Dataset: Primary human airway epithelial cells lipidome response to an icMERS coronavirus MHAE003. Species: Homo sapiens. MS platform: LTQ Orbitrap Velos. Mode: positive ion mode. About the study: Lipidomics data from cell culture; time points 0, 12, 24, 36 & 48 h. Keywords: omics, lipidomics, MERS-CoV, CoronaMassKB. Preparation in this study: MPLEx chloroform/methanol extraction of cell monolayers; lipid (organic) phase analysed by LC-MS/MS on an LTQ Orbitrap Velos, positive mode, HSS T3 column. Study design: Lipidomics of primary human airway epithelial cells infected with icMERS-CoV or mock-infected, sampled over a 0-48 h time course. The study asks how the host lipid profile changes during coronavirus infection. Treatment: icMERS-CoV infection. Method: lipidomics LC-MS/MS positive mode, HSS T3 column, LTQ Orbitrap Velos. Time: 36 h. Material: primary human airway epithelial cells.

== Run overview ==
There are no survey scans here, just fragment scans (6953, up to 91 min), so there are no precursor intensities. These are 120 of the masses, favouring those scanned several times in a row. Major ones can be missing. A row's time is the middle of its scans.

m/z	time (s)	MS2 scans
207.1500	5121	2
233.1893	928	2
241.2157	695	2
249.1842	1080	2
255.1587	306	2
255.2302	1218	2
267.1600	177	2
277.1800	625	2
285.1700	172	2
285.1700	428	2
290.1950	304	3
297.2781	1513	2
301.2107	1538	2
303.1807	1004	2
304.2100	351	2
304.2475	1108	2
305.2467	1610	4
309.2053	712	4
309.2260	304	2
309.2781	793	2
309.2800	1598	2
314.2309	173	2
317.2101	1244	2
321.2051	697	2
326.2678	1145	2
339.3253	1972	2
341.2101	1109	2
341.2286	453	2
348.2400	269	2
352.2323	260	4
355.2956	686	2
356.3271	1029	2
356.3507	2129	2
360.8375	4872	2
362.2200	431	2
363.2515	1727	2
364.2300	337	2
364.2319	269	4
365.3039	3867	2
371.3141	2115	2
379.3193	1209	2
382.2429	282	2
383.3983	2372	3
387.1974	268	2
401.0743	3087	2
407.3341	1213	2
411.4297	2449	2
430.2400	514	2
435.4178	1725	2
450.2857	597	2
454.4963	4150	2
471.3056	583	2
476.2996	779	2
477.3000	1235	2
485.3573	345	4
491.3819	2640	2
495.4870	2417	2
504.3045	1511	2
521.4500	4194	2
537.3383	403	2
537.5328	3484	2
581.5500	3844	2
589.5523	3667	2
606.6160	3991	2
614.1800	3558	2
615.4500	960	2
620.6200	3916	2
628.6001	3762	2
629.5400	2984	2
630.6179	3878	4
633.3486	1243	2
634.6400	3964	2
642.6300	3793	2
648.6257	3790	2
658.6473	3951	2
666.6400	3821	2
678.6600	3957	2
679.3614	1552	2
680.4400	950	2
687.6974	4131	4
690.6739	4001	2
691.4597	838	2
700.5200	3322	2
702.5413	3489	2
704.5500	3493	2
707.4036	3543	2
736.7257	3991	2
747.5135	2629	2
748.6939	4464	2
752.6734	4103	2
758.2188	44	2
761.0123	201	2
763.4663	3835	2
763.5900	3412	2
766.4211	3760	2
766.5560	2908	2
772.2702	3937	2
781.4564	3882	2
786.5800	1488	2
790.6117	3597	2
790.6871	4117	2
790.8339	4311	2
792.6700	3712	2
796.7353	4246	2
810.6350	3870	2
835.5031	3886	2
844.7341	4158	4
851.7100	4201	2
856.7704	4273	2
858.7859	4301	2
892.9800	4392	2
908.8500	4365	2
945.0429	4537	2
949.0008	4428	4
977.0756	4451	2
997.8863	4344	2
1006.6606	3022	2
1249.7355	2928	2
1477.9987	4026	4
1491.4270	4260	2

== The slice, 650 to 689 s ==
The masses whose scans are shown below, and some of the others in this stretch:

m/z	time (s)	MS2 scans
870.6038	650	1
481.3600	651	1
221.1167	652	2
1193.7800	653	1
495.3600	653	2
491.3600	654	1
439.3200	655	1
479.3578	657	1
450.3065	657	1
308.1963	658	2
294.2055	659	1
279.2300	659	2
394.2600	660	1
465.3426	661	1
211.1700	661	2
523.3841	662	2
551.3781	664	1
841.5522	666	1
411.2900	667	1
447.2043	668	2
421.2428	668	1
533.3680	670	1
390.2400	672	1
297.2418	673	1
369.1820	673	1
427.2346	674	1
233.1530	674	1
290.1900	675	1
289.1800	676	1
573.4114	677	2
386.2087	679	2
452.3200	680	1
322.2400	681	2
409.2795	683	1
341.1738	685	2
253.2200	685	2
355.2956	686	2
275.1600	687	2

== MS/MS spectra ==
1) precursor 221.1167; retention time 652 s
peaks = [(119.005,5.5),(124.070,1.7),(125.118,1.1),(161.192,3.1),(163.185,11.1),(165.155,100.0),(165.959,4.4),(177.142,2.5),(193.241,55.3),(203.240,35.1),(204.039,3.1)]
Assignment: Composition C13H17O3+; not identified further. A better scan would help confirm this. Some main peaks are unassigned, so the spectrum may be mixed.

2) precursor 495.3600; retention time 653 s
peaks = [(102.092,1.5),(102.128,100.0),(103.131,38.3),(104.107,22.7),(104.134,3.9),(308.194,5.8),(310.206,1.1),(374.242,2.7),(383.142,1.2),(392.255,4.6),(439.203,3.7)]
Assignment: Fragments with one fitting formula: 104.107 C5H14NO+, 102.128 C6H16N+. Possible markers: 104.107 (choline). Formula: undetermined. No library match.

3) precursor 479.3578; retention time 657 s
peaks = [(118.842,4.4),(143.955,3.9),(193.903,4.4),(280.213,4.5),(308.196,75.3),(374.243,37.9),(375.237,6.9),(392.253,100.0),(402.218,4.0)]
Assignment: Tentative formulas, best first: C26H47N4O4+, score 0.26. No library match.

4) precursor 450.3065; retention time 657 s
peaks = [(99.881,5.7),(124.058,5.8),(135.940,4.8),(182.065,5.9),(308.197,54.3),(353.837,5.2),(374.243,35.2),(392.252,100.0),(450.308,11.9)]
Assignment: Formula: undetermined. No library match.

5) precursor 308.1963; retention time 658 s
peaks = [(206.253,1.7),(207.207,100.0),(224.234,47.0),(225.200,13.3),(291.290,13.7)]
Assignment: Composition C16H26N3O3+; not identified further. A better scan would help confirm this. Some main peaks are unassigned, so the spectrum may be mixed.

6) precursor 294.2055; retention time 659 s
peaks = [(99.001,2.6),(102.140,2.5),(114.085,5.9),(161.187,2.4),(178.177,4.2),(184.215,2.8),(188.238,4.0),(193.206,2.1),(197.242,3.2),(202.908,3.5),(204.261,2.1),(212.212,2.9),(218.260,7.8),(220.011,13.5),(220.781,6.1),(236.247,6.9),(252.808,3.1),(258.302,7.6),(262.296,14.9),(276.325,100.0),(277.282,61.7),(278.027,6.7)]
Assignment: Best ion formula, uncertain: C17H28NO3+. A better scan would help confirm this. Some main peaks are unassigned, so the spectrum may be mixed.

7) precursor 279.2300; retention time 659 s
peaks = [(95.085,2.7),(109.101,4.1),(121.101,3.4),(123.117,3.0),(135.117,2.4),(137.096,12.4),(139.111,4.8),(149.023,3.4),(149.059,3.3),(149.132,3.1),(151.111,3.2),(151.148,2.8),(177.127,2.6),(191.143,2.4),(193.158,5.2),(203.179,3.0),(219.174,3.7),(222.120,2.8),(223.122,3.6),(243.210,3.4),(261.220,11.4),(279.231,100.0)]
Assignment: Composition C18H31O2+; not identified further.
Peak assignments:
95.085 C7H11+
109.101 C8H13+
121.101 C9H13+
123.117 C9H15+
135.117 C10H15+
137.096 C9H13O+
139.111 C9H15O+
149.132 C11H17+
151.111 C10H15O+
151.148 C11H19+
177.127 C12H17O+
191.143 C13H19O+ loss of C5H12O
193.158 C13H21O+ loss of C5H10O
203.179 C15H23+ loss of C3H8O2
219.174 C15H23O+ loss of C3H8O
243.210 C18H27+ loss of 2 H2O
261.220 C18H29O+ loss of H2O
279.231 C18H31O2+ precursor

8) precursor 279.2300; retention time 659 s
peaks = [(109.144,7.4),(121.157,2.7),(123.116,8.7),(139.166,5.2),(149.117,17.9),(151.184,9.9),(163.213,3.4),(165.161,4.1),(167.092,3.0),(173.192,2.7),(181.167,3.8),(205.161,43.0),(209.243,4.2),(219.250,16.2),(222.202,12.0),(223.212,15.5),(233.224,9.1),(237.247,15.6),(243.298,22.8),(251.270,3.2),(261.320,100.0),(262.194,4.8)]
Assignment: Composition C18H31O2+; not identified further. A better scan would help confirm this. Some main peaks are unassigned, so the spectrum may be mixed.

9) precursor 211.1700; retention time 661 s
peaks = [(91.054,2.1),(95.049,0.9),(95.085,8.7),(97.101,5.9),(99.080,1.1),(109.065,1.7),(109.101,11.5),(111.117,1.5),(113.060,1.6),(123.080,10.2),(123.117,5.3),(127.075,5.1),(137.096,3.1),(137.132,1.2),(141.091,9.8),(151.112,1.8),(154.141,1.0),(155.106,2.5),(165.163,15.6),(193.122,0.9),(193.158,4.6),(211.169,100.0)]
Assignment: Fragments with one fitting formula: 165.163 C12H21+, 155.106 C9H15O2+, 151.112 C10H15O+, 141.091 C8H13O2+, 137.132 C10H17+, 137.096 C9H13O+, 127.075 C7H11O2+, 123.117 C9H15+, 123.080 C8H11O+, 113.060 C6H9O2+, 111.117 C8H15+, 109.101 C8H13+, 109.065 C7H9O+, 99.080 C6H11O+, 97.101 C7H13+, 95.085 C7H11+, 95.049 C6H7O+. Formula: undetermined. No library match.

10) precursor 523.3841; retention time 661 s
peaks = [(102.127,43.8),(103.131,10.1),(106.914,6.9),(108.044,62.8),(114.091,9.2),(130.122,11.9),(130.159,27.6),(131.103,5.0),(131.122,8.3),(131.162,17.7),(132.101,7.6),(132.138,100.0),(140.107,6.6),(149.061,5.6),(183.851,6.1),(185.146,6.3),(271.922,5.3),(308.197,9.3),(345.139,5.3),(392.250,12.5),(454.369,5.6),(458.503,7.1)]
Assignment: Fragments with one fitting formula: 140.107 C8H14NO+, 132.138 C7H18NO+, 132.101 C6H14NO2+, 130.159 C8H20N+, 130.122 C7H16NO+, 108.044 C6H6NO+, 102.127 C6H16N+. Tentative formulas, best first: C26H56N2O6P+, score 0.35. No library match.

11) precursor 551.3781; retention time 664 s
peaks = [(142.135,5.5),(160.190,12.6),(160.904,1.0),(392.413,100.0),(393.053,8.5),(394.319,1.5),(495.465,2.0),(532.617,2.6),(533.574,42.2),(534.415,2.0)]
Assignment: Best ion formula, uncertain: C29H51N4O6+. This ion alone may not settle the call. Some main peaks are unassigned, so the spectrum may be mixed.

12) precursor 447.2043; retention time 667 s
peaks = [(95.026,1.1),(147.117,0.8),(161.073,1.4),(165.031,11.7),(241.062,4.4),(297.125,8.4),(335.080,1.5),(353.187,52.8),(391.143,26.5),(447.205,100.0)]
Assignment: Mass differences fit C4H8 to 391.143. Tentative formulas, best first: C21H37O6P2+, score 0.38. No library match.

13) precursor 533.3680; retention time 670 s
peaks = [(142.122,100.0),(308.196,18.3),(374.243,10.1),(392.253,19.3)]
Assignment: C29H49N4O5+; most likely C29H48N4O5 as [M+H]+. No structure assigned.
Structure candidates for C29H48N4O5 [M+H]+, most likely first:
CNCC1OCCCCC(C)Oc2ccc(NC(=O)NC3CCCCC3)cc2C(=O)N(C(C)CO)CC1C 10%
CC(C)NC(=O)Nc1ccc2c(c1)C(=O)N(C(C)CO)CC(C)C(CNCC1CC1)OCCCCC(C)O2 (in silico) 3%
not listed 87%
Peak assignments:
142.122 C8H16NO+
308.196 C16H26N3O3+
374.243 C21H32N3O3+
392.253 C21H34N3O4+

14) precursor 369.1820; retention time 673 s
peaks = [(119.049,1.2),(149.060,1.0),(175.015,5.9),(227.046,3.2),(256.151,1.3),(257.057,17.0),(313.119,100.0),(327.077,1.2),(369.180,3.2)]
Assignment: Mass differences fit C4H8 to 313.119. Tentative formulas, best first: C19H30O5P+, score 0.25. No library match.

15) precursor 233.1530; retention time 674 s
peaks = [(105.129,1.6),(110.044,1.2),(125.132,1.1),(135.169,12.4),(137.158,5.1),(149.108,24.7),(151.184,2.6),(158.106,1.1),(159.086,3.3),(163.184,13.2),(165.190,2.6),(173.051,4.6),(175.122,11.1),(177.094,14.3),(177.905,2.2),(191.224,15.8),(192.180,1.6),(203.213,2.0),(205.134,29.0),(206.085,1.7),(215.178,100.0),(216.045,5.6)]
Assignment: Composition C15H21O2+; not identified further. A better scan would help confirm this. Some main peaks are unassigned, so the spectrum may be mixed.

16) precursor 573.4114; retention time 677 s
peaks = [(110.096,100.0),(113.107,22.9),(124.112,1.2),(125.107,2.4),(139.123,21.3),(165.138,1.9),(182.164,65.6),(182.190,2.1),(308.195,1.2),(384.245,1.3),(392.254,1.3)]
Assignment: Fragments with one fitting formula: 139.123 C8H15N2+, 113.107 C6H13N2+, 110.096 C7H12N+. Formula: undetermined. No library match.

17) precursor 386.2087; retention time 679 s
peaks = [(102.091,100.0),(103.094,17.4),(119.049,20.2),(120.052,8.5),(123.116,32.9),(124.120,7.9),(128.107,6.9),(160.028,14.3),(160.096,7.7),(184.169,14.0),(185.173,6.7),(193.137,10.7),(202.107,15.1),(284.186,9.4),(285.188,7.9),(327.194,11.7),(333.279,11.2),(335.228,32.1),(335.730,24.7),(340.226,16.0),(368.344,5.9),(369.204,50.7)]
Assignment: Fragments with one fitting formula: 160.096 C7H14NO3+, 128.107 C7H14NO+, 123.116 C9H15+, 102.091 C5H12NO+. Formula: undetermined. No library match.

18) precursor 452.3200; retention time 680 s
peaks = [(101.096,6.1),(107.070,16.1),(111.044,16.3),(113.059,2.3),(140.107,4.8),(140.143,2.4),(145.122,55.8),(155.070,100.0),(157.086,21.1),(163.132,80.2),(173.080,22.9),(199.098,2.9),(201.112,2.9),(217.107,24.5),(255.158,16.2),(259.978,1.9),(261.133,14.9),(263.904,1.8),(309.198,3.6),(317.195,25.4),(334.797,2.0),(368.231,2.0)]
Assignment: Likely Bis[2-(2-butoxyethoxy)ethyl] hexandioate, CCCCOCCOCCOC(=O)CCCCC(=O)OCCOCCOCCCC (C22H42O8, [M+NH4]+).
Structure candidates for C22H42O8 [M+NH4]+, most likely first:
Bis[2-(2-butoxyethoxy)ethyl] hexandioate, CCCCOCCOCCOC(=O)CCCCC(=O)OCCOCCOCCCC 72%
bis[2-[2-(2-methylpropoxy)ethoxy]ethyl] hexanedioate, CC(C)COCCOCCOC(=O)CCCCC(=O)OCCOCCOCC(C)C 7%
bis[2-(2-butoxyethoxy)ethyl] 3-methylpentanedioate, CCCCOCCOCCOC(=O)CC(C)CC(=O)OCCOCCOCCCC 3%
not listed 18%
Peak assignments:
101.096 C6H13O+ (piece *CCOCCCC)
107.070 C4H11O3+
111.044 C6H7O2+
145.122 C8H17O2+ (piece *CCOCCOCCCC)
155.070 C8H11O3+
157.086 C8H13O3+
163.132 C8H19O3+ (piece *OCCOCCOCCCC)
173.080 C8H13O4+
217.107 C10H17O5+

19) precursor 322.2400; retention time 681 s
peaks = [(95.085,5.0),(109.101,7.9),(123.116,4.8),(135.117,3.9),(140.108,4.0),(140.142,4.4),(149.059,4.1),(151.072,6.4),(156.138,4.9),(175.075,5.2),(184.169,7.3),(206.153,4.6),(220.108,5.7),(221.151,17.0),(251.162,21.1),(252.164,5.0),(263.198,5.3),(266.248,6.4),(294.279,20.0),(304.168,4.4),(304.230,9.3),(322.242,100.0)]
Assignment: Mass differences fit H2O to 304.230. Fragments with one fitting formula: 109.101 C8H13+, 95.085 C7H11+. Formula: undetermined. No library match.

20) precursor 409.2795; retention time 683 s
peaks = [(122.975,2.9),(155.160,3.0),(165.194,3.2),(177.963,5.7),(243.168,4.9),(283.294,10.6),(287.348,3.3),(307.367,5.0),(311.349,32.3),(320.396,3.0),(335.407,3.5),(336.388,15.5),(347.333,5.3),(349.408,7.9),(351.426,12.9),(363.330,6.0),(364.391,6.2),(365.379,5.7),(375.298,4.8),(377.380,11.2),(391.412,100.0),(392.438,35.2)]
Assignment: Best ion formula, uncertain: C21H37N4O4+. This ion alone may not settle the call. Some main peaks are unassigned, so the spectrum may be mixed.

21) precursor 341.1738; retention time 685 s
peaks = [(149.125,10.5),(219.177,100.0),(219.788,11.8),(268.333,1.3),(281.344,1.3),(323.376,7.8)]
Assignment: Composition C21H25O4+; not identified further. A better scan would help confirm this. Some main peaks are unassigned, so the spectrum may be mixed.

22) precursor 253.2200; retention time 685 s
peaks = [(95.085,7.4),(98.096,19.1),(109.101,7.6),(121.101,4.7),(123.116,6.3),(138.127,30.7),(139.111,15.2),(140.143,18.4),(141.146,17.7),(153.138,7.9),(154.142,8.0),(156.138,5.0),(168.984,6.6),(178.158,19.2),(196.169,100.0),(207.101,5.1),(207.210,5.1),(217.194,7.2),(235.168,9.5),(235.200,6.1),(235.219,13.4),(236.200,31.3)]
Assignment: Formula: undetermined. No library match.

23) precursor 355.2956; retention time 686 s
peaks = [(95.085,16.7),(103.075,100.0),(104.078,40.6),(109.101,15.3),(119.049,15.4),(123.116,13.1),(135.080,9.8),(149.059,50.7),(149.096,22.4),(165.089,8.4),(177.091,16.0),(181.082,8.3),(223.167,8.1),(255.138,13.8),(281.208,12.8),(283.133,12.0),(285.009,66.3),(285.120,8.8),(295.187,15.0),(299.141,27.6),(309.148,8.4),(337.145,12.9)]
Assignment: Fragments with one fitting formula: 149.096 C10H13O+, 135.080 C9H11O+, 123.116 C9H15+, 109.101 C8H13+, 103.075 C5H11O2+, 95.085 C7H11+. Formula: undetermined. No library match.

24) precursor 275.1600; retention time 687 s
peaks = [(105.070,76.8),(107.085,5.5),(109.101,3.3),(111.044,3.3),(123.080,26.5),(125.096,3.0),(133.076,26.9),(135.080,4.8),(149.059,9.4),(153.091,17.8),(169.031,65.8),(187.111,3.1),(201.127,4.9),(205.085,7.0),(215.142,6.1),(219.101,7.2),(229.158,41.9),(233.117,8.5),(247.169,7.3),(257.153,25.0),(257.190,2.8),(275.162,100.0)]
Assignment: Fragments with one fitting formula: 135.080 C9H11O+, 123.080 C8H11O+, 107.085 C8H11+, 105.070 C8H9+. Formula: undetermined. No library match.

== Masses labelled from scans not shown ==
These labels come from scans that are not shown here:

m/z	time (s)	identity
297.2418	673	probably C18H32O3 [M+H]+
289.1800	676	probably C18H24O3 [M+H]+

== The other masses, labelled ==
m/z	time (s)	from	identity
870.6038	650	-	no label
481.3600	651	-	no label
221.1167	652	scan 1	probably C13H17O3+ (the spectrum may be mixed)
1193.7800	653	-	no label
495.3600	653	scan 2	no label
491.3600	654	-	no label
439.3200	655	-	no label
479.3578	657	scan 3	no label
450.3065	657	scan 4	no label
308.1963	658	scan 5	probably C16H26N3O3+ (the spectrum may be mixed)
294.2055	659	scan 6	tentatively C17H28NO3+ (the spectrum may be mixed)
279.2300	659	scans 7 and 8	C18H31O2+
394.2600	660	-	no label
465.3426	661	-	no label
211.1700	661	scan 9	no label
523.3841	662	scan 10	no label
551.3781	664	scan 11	tentatively C29H51N4O6+ (the spectrum may be mixed)
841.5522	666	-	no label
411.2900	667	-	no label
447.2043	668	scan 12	no label
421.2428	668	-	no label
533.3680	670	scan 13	probably C29H48N4O5 [M+H]+
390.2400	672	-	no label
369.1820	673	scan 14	no label
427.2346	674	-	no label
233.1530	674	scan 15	probably C15H21O2+ (the spectrum may be mixed)
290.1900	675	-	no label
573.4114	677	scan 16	no label
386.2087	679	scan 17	no label
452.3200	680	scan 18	likely Bis[2-(2-butoxyethoxy)ethyl] hexandioate, C22H42O8 [M+NH4]+, usually a lab contaminant
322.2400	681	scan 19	no label
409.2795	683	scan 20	tentatively C21H37N4O4+ (the spectrum may be mixed)
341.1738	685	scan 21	probably C21H25O4+ (the spectrum may be mixed)
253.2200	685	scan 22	no label
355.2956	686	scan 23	no label
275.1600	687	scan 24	no label